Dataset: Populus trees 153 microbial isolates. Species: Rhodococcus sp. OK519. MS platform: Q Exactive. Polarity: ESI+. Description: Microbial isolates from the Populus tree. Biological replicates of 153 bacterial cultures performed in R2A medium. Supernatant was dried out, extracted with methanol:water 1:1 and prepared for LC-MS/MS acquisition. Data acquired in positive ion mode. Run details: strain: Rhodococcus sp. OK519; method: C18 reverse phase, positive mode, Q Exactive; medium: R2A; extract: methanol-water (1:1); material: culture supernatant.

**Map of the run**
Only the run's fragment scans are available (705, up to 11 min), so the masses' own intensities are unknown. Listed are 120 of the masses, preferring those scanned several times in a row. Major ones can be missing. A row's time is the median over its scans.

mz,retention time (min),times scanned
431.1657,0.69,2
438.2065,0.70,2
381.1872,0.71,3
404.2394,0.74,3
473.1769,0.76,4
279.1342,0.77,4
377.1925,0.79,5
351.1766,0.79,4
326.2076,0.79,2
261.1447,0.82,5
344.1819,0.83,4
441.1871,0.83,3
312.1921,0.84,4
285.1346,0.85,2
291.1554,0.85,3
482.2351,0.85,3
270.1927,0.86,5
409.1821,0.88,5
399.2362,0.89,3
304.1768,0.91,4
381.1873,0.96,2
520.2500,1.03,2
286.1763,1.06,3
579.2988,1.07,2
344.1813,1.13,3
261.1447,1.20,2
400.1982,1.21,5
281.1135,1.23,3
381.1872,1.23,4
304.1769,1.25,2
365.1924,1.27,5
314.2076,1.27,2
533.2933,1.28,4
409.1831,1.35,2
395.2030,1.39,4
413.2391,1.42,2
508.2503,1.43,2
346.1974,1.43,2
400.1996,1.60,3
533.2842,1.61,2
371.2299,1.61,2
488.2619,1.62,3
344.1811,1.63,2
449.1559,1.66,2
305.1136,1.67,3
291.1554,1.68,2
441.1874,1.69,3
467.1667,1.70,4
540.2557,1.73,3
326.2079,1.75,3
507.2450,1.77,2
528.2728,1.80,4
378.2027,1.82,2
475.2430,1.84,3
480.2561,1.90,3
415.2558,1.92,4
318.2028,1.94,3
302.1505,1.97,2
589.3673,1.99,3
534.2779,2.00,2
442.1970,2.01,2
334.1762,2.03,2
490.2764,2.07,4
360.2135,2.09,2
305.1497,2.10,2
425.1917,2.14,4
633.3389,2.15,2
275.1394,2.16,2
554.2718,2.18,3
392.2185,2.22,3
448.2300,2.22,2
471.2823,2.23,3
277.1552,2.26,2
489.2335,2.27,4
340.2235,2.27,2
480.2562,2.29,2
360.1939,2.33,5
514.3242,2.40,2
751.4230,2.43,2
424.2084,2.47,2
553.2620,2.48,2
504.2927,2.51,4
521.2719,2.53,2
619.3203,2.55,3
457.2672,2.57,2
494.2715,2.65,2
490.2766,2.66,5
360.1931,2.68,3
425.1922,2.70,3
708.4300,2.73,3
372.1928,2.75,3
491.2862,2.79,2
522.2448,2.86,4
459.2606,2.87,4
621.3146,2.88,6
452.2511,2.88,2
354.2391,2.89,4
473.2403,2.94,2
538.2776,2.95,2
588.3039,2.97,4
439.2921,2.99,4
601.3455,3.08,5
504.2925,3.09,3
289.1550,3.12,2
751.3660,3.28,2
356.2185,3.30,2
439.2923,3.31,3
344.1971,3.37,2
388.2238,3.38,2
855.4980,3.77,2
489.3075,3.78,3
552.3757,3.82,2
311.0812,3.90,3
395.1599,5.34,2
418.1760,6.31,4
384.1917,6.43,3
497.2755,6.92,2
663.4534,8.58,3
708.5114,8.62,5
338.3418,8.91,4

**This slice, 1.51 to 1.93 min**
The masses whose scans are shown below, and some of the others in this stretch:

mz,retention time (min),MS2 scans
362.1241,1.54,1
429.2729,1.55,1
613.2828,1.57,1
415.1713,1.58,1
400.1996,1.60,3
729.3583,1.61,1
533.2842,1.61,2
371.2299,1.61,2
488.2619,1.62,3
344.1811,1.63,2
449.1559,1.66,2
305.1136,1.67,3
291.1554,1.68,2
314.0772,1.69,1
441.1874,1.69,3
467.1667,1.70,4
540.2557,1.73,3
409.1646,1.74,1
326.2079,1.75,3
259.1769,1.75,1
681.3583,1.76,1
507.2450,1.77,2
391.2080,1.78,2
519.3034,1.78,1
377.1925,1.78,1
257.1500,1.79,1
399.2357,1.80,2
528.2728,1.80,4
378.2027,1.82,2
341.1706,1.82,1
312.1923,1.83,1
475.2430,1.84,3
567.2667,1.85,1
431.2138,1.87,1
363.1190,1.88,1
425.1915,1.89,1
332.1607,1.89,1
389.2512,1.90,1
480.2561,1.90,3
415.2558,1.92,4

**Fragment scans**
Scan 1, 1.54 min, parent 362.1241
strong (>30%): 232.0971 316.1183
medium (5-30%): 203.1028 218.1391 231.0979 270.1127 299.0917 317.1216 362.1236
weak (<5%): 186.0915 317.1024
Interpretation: Likely formula C18H19NO7 ([M+H]+, ion C18H20NO7+).
Peak formulas, by exact mass: m/z 186.0915 C12H12NO+; m/z 232.0971 C13H14NO3+; m/z 270.1127 C16H16NO3+ loss of C2H4O4; m/z 299.0917 C17H15O5+ loss of CH5NO2; m/z 316.1183 C17H18NO5+ loss of CH2O2; m/z 317.1024 C17H17O6+ loss of CH3NO; m/z 362.1236 C18H20NO7+ precursor

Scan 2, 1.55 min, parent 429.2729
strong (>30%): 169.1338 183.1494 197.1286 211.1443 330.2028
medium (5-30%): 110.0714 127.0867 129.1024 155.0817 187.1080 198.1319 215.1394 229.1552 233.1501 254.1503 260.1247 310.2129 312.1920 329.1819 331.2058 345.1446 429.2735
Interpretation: Composition C20H37N4O6+; not identified further. Class: Polypeptides.
Peak formulas, by exact mass: m/z 110.0714 C5H8N3+; m/z 127.0867 C6H11N2O+; m/z 129.1024 C6H13N2O+; m/z 155.0817 C7H11N2O2+; m/z 169.1338 C9H17N2O+; m/z 183.1494 C10H19N2O+; m/z 187.1080 C8H15N2O3+; m/z 197.1286 C10H17N2O2+; m/z 211.1443 C11H19N2O2+; m/z 215.1394 C10H19N2O3+; m/z 229.1552 C11H21N2O3+; m/z 233.1501 C10H21N2O4+; m/z 254.1503 C12H20N3O3+; m/z 260.1247 C10H18N3O5+; m/z 310.2129 C16H28N3O3+; m/z 312.1920 C15H26N3O4+; m/z 329.1819 C14H25N4O5+; m/z 330.2028 C15H28N3O5+ loss of C5H9NO; m/z 429.2735 C20H37N4O6+ precursor

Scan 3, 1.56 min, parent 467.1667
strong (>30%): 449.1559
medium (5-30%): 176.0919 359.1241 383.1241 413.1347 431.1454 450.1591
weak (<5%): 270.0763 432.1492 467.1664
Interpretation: Precursor loses H2O to 449.1559, 2 H2O to 431.1454.

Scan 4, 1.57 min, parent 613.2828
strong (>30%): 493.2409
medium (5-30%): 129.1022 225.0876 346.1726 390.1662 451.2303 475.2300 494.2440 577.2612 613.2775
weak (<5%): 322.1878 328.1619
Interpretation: Tentative composition C26H41N6O11+.
Peak formulas, by exact mass: m/z 129.1022 C6H13N2O+; m/z 322.1878 C15H24N5O3+; m/z 328.1619 C13H22N5O5+; m/z 346.1726 C13H24N5O6+; m/z 390.1662 C19H24N3O6+; m/z 451.2303 C20H31N6O6+; m/z 577.2612 C26H37N6O9+ loss of 2 H2O; m/z 613.2775 C26H41N6O11+ precursor

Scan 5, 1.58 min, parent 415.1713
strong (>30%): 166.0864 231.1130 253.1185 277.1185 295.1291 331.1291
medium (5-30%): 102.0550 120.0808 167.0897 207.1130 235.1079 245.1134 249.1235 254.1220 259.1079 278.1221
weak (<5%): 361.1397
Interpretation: Likely formula C18H26N2O9 ([M+H]+, ion C18H27N2O9+). Class: Carboxylic acids and derivatives.
Peak formulas, by exact mass: m/z 102.0550 C4H8NO2+; m/z 120.0808 C8H10N+; m/z 166.0864 C9H12NO2+; m/z 207.1130 C11H15N2O2+; m/z 231.1130 C13H15N2O2+; m/z 235.1079 C12H15N2O3+; m/z 245.1134 C10H17N2O5+; m/z 249.1235 C13H17N2O3+; m/z 253.1185 C12H17N2O4+; m/z 277.1185 C14H17N2O4+; m/z 295.1291 C14H19N2O5+; m/z 331.1291 C17H19N2O5+; m/z 361.1397 C18H21N2O6+ loss of 3 H2O

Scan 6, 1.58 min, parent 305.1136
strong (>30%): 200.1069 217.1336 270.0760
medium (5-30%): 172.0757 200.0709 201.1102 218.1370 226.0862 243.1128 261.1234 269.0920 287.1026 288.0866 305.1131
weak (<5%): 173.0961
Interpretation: Tentative composition C15H17N2O5+.
Peak formulas, by exact mass: m/z 172.0757 C11H10NO+; m/z 173.0961 C12H13O+; m/z 200.0709 C12H10NO2+; m/z 200.1069 C13H14NO+; m/z 217.1336 C13H17N2O+ loss of C2O4; m/z 226.0862 C14H12NO2+ loss of CH5NO3; m/z 243.1128 C14H15N2O2+ loss of CH2O3; m/z 261.1234 C14H17N2O3+ loss of CO2; m/z 269.0920 C15H13N2O3+ loss of 2 H2O; m/z 270.0760 C15H12NO4+ loss of H2O + NH3; m/z 287.1026 C15H15N2O4+ loss of H2O; m/z 288.0866 C15H14NO5+ loss of NH3; m/z 305.1131 C15H17N2O5+ precursor

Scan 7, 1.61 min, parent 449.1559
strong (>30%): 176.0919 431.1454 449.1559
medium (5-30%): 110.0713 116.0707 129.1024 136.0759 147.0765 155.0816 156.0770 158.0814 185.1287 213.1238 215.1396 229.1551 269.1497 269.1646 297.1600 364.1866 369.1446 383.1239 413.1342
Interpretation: Tentative composition C21H25N2O9+.
Peak formulas, by exact mass: m/z 116.0707 C5H10NO2+; m/z 129.1024 C6H13N2O+; m/z 136.0759 C8H10NO+; m/z 147.0765 C5H11N2O3+; m/z 155.0816 C7H11N2O2+; m/z 158.0814 C7H12NO3+; m/z 176.0919 C7H14NO4+; m/z 185.1287 C9H17N2O2+; m/z 213.1238 C10H17N2O3+; m/z 215.1396 C10H19N2O3+; m/z 269.1497 C13H21N2O4+; m/z 269.1646 C17H21N2O+; m/z 297.1600 C18H21N2O2+; m/z 369.1446 C20H21N2O5+ loss of CH4O4; m/z 383.1239 C20H19N2O6+; m/z 413.1342 C21H21N2O7+ loss of 2 H2O; m/z 431.1454 C21H23N2O8+ loss of H2O; m/z 449.1559 C21H25N2O9+ precursor

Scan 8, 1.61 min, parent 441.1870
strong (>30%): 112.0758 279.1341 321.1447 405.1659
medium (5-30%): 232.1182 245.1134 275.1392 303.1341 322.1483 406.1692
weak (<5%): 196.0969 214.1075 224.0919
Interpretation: Likely formula C20H28N2O9 ([M+H]+, ion C20H29N2O9+). Class: Carboxylic acids and derivatives.
Peak formulas, by exact mass: m/z 112.0758 C6H10NO+; m/z 196.0969 C10H14NO3+; m/z 214.1075 C10H16NO4+; m/z 224.0919 C11H14NO4+; m/z 232.1182 C10H18NO5+; m/z 245.1134 C10H17N2O5+; m/z 275.1392 C15H19N2O3+; m/z 279.1341 C14H19N2O4+; m/z 303.1341 C16H19N2O4+; m/z 321.1447 C16H21N2O5+; m/z 405.1659 C20H25N2O7+ loss of 2 H2O

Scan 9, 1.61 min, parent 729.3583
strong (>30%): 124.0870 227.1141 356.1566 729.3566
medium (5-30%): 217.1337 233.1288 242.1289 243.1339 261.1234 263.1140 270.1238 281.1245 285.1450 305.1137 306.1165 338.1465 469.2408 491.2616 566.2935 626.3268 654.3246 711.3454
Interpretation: Likely formula C34H48N8O10 ([M+H]+, ion C34H49N8O10+). Class: Polypeptides.
Peak formulas, by exact mass: m/z 124.0870 C6H10N3+; m/z 217.1337 C13H17N2O+; m/z 227.1141 C9H15N4O3+; m/z 233.1288 C13H17N2O2+; m/z 242.1289 C14H16N3O+; m/z 243.1339 C11H19N2O4+; m/z 261.1234 C14H17N2O3+; m/z 263.1140 C12H15N4O3+; m/z 270.1238 C15H16N3O2+; m/z 281.1245 C12H17N4O4+; m/z 306.1165 C8H16N7O6+; m/z 338.1465 C14H20N5O5+; m/z 469.2408 C20H33N6O7+; m/z 566.2935 C25H40N7O8+; m/z 626.3268 C28H46N6O10+•; m/z 654.3246 C32H44N7O8+ loss of C2H5NO2; m/z 711.3454 C34H47N8O9+ loss of H2O; m/z 729.3566 C34H49N8O10+ precursor

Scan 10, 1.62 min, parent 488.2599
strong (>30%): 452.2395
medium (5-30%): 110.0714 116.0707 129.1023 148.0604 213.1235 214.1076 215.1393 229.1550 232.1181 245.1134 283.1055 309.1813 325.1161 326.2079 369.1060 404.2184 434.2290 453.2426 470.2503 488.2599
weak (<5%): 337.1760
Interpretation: Tentative composition C22H38N3O9+. A better scan would help confirm this.
Peak formulas, by exact mass: m/z 110.0714 C5H8N3+; m/z 116.0707 C5H10NO2+; m/z 129.1023 C6H13N2O+; m/z 148.0604 C5H10NO4+; m/z 213.1235 C10H17N2O3+; m/z 214.1076 C10H16NO4+; m/z 215.1393 C10H19N2O3+; m/z 229.1550 C11H21N2O3+; m/z 232.1181 C10H18NO5+; m/z 245.1134 C10H17N2O5+; m/z 309.1813 C16H25N2O4+; m/z 325.1161 C15H19NO7+•; m/z 326.2079 C16H28N3O4+; m/z 337.1760 C17H25N2O5+; m/z 404.2184 C21H30N3O5+; m/z 434.2290 C22H32N3O6+ loss of 3 H2O; m/z 452.2395 C22H34N3O7+ loss of 2 H2O; m/z 470.2503 C22H36N3O8+ loss of H2O; m/z 488.2599 C22H38N3O9+ precursor

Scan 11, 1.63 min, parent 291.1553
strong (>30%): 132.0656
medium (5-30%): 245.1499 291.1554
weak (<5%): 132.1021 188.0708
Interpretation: Likely formula C12H22N2O6 ([M+H]+, ion C12H23N2O6+). Class: Carboxylic acids and derivatives.
Peak formulas, by exact mass: m/z 132.0656 C5H10NO3+; m/z 132.1021 C6H14NO2+; m/z 188.0708 C11H10NO2+; m/z 245.1499 C11H21N2O4+ loss of CH2O2; m/z 291.1554 C12H23N2O6+ precursor

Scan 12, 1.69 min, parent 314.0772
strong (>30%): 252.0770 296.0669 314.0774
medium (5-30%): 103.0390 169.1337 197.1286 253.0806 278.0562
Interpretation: Likely formula C15H11N3O5 ([M+H]+, ion C15H12N3O5+).
Peak formulas, by exact mass: m/z 252.0770 C14H10N3O2+ loss of CH2O3; m/z 278.0562 C15H8N3O3+ loss of 2 H2O; m/z 296.0669 C15H10N3O4+ loss of H2O; m/z 314.0774 C15H12N3O5+ precursor

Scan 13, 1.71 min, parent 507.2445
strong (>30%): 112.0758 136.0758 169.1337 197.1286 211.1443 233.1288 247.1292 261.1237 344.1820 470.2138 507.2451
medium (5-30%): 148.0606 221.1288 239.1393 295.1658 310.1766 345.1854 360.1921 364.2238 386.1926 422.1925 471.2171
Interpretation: Likely formula C24H34N4O8 ([M+H]+, ion C24H35N4O8+). Class: Polypeptides.
Possible structures for C24H34N4O8 [M+H]+ (probability): CC(C)C(NC(=O)C1CCCN1C(=O)C(N)Cc1ccc(O)cc1)C(=O)NC(CCC(=O)O)C(=O)O (in silico) (16%); something else (84%)
Peak formulas, by exact mass: m/z 112.0758 C6H10NO+; m/z 136.0758 C8H10NO+; m/z 148.0606 C5H10NO4+; m/z 169.1337 C9H17N2O+; m/z 197.1286 C10H17N2O2+; m/z 211.1443 C11H19N2O2+; m/z 221.1288 C12H17N2O2+; m/z 233.1288 C13H17N2O2+; m/z 239.1393 C12H19N2O3+; m/z 247.1292 C10H19N2O5+; m/z 261.1237 C14H17N2O3+; m/z 295.1658 C15H23N2O4+; m/z 310.1766 C15H24N3O4+; m/z 344.1820 C15H26N3O6+; m/z 360.1921 C19H26N3O4+; m/z 364.2238 C19H30N3O4+; m/z 386.1926 C17H28N3O7+; m/z 422.1925 C20H28N3O7+ loss of C4H7NO; m/z 507.2451 C24H35N4O8+ precursor

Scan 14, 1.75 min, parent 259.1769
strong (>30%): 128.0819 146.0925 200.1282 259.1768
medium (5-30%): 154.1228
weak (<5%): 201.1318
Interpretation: Likely formula C11H22N4O3 ([M+H]+, ion C11H23N4O3+). Class: Carboxylic acids and derivatives.
Peak formulas, by exact mass: m/z 128.0819 C5H10N3O+; m/z 146.0925 C5H12N3O2+; m/z 154.1228 C9H16NO+; m/z 200.1282 C10H18NO3+ loss of CH5N3; m/z 259.1768 C11H23N4O3+ precursor

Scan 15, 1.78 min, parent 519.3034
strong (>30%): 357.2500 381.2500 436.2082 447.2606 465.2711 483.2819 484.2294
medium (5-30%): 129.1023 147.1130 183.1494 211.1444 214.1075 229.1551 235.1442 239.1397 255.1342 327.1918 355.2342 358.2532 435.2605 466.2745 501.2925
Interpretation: Likely formula C23H42N4O9 ([M+H]+, ion C23H43N4O9+).
Peak formulas, by exact mass: m/z 129.1023 C6H13N2O+; m/z 147.1130 C6H15N2O2+; m/z 183.1494 C10H19N2O+; m/z 211.1444 C11H19N2O2+; m/z 214.1075 C10H16NO4+; m/z 229.1551 C11H21N2O3+; m/z 235.1442 C13H19N2O2+; m/z 239.1397 C12H19N2O3+; m/z 255.1342 C12H19N2O4+; m/z 327.1918 C16H27N2O5+; m/z 357.2500 C17H33N4O4+; m/z 465.2711 C23H37N4O6+ loss of 3 H2O; m/z 483.2819 C23H39N4O7+ loss of 2 H2O; m/z 501.2925 C23H41N4O8+ loss of H2O

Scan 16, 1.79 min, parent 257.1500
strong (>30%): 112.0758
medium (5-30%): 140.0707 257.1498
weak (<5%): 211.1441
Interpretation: Composition C12H21N2O4+; not identified further. Class: Carboxylic acids and derivatives.
Peak formulas, by exact mass: m/z 112.0758 C6H10NO+; m/z 140.0707 C7H10NO2+; m/z 211.1441 C11H19N2O2+ loss of CH2O2; m/z 257.1498 C12H21N2O4+ precursor

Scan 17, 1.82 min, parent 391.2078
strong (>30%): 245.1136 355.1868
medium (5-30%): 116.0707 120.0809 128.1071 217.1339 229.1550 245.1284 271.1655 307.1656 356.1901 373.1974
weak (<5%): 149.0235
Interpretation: Likely formula C17H30N2O8 ([M+H]+, ion C17H31N2O8+). Class: Carboxylic acids and derivatives. A better scan would help confirm this.
Possible structures for C17H30N2O8 [M+H]+ (probability): CC(C)CC(NC(=O)C1CCCN1CC(=O)C(O)C(O)C(O)CO)C(=O)O (in silico) (10%); something else (90%)
Peak formulas, by exact mass: m/z 116.0707 C5H10NO2+; m/z 120.0809 C8H10N+; m/z 128.1071 C7H14NO+; m/z 149.0235 C8H5O3+; m/z 229.1550 C11H21N2O3+; m/z 245.1136 C10H17N2O5+; m/z 245.1284 C14H17N2O2+; m/z 271.1655 C13H23N2O4+; m/z 307.1656 C16H23N2O4+; m/z 355.1868 C17H27N2O6+ loss of 2 H2O; m/z 373.1974 C17H29N2O7+ loss of H2O

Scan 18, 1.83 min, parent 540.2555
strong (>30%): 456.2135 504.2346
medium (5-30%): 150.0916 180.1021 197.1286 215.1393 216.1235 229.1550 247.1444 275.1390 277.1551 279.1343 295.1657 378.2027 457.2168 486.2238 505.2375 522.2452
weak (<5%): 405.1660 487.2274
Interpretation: Tentative composition C25H38N3O10+.
Peak formulas, by exact mass: m/z 150.0916 C9H12NO+; m/z 180.1021 C10H14NO2+; m/z 197.1286 C10H17N2O2+; m/z 215.1393 C10H19N2O3+; m/z 216.1235 C10H18NO4+; m/z 229.1550 C11H21N2O3+; m/z 247.1444 C14H19N2O2+; m/z 275.1390 C15H19N2O3+; m/z 277.1551 C15H21N2O3+; m/z 279.1343 C14H19N2O4+; m/z 295.1657 C15H23N2O4+; m/z 378.2027 C19H28N3O5+; m/z 405.1660 C20H25N2O7+; m/z 456.2135 C24H30N3O6+; m/z 486.2238 C25H32N3O7+ loss of 3 H2O; m/z 504.2346 C25H34N3O8+ loss of 2 H2O; m/z 522.2452 C25H36N3O9+ loss of H2O

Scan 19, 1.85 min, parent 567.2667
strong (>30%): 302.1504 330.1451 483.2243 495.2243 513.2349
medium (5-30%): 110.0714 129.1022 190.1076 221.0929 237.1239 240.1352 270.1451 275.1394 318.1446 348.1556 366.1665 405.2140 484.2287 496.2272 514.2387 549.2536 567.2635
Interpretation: Ranked ion formulas (unconfirmed): C26H39N4O10+, score 0.25. Precursor loses 3 H2O to 513.2349, C6H10O5 to 405.2140. By mass alone: 129.1022 C6H13N2O+, 110.0714 C5H8N3+. Commonly read as 110.0714 (histidine immonium), though other structures fit.

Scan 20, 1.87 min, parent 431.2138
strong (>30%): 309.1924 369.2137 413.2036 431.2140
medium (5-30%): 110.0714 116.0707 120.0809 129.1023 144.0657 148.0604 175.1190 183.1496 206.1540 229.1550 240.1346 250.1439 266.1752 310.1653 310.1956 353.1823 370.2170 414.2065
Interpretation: Tentative composition C18H31N4O8+.
Peak formulas, by exact mass: m/z 110.0714 C5H8N3+; m/z 116.0707 C5H10NO2+; m/z 120.0809 C8H10N+; m/z 129.1023 C6H13N2O+; m/z 144.0657 C6H10NO3+; m/z 148.0604 C5H10NO4+; m/z 175.1190 C6H15N4O2+; m/z 183.1496 C10H19N2O+; m/z 206.1540 C13H20NO+; m/z 229.1550 C11H21N2O3+; m/z 240.1346 C11H18N3O3+; m/z 250.1439 C14H20NO3+; m/z 266.1752 C15H24NO3+; m/z 309.1924 C15H25N4O3+; m/z 310.1653 C16H24NO5+; m/z 353.1823 C16H25N4O5+ loss of C2H6O3; m/z 369.2137 C17H29N4O5+ loss of CH2O3; m/z 413.2036 C18H29N4O7+ loss of H2O; m/z 431.2140 C18H31N4O8+ precursor

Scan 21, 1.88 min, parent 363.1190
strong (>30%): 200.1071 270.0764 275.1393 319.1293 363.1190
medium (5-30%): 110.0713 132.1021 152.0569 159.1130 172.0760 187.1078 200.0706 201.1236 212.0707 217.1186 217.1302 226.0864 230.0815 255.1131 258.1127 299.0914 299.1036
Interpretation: Tentative composition C17H19N2O7+.
Peak formulas, by exact mass: m/z 172.0760 C11H10NO+; m/z 200.0706 C12H10NO2+; m/z 200.1071 C13H14NO+; m/z 212.0707 C13H10NO2+; m/z 226.0864 C14H12NO2+; m/z 230.0815 C13H12NO3+; m/z 255.1131 C15H15N2O2+; m/z 258.1127 C15H16NO3+; m/z 270.0764 C15H12NO4+ loss of C2H7NO3; m/z 275.1393 C15H19N2O3+ loss of C2O4; m/z 299.1036 C16H15N2O4+ loss of CH2O2 + H2O; m/z 319.1293 C16H19N2O5+ loss of CO2; m/z 363.1190 C17H19N2O7+ precursor

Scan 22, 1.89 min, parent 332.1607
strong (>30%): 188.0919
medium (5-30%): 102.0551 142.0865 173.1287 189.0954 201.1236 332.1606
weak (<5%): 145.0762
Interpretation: Tentative composition C17H22N3O4+.
Peak formulas, by exact mass: m/z 102.0551 C4H8NO2+; m/z 142.0865 C7H12NO2+; m/z 145.0762 C9H9N2+; m/z 173.1287 C8H17N2O2+; m/z 188.0919 C8H14NO4+; m/z 201.1236 C9H17N2O3+; m/z 332.1606 C17H22N3O4+ precursor

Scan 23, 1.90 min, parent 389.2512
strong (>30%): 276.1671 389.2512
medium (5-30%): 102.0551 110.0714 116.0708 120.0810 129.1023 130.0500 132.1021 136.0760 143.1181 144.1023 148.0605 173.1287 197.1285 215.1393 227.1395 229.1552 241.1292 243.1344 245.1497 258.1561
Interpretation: Likely formula C16H32N6O5 ([M+H]+, ion C16H33N6O5+). Class: Polypeptides.
Peak formulas, by exact mass: m/z 102.0551 C4H8NO2+; m/z 110.0714 C5H8N3+; m/z 116.0708 C5H10NO2+; m/z 120.0810 C8H10N+; m/z 129.1023 C6H13N2O+; m/z 130.0500 C5H8NO3+; m/z 132.1021 C6H14NO2+; m/z 136.0760 C8H10NO+; m/z 143.1181 C7H15N2O+; m/z 144.1023 C7H14NO2+; m/z 148.0605 C5H10NO4+; m/z 173.1287 C8H17N2O2+; m/z 197.1285 C10H17N2O2+; m/z 215.1393 C10H19N2O3+; m/z 227.1395 C11H19N2O3+; m/z 229.1552 C11H21N2O3+; m/z 241.1292 C10H17N4O3+; m/z 243.1344 C11H19N2O4+; m/z 245.1497 C11H21N2O4+; m/z 258.1561 C10H20N5O3+; m/z 276.1671 C10H22N5O4+; m/z 389.2512 C16H33N6O5+ precursor

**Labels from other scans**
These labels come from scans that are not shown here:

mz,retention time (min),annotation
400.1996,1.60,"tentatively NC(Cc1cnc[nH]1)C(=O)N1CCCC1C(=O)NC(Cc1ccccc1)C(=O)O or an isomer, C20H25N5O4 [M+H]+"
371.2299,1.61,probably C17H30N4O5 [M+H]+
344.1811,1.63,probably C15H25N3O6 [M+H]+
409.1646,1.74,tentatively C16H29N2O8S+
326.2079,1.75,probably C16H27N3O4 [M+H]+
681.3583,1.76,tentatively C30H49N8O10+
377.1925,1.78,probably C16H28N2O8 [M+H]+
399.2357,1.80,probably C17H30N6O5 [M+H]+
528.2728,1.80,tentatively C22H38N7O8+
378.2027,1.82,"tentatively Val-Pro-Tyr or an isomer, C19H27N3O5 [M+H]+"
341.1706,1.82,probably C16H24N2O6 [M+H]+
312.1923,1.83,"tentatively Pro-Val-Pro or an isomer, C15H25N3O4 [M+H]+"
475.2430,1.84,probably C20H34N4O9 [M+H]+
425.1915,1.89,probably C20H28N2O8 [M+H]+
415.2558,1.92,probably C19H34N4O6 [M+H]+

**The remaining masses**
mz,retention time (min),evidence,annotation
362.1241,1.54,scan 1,probably C18H19NO7 [M+H]+
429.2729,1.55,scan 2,C20H37N4O6+
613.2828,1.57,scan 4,tentatively C26H41N6O11+
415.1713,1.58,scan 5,probably C18H26N2O9 [M+H]+
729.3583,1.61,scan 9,probably C34H48N8O10 [M+H]+
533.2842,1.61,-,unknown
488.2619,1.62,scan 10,tentatively C22H38N3O9+
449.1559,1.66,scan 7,tentatively C21H25N2O9+
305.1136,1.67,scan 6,tentatively C15H17N2O5+
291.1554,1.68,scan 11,probably C12H22N2O6 [M+H]+
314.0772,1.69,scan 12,probably C15H11N3O5 [M+H]+
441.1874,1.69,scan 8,probably C20H28N2O9 [M+H]+
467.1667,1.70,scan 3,unknown
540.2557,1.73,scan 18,tentatively C25H38N3O10+
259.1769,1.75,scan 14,probably C11H22N4O3 [M+H]+
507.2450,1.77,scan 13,probably C24H34N4O8 [M+H]+
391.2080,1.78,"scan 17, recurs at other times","probably C17H30N2O8 [M+H]+ (perhaps background, or a peak's tail)"
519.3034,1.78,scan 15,probably C23H42N4O9 [M+H]+
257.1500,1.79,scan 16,C12H21N2O4+
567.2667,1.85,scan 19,unknown
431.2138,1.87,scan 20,tentatively C18H31N4O8+
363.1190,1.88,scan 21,tentatively C17H19N2O7+
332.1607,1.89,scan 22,tentatively C17H22N3O4+
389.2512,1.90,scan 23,probably C16H32N6O5 [M+H]+
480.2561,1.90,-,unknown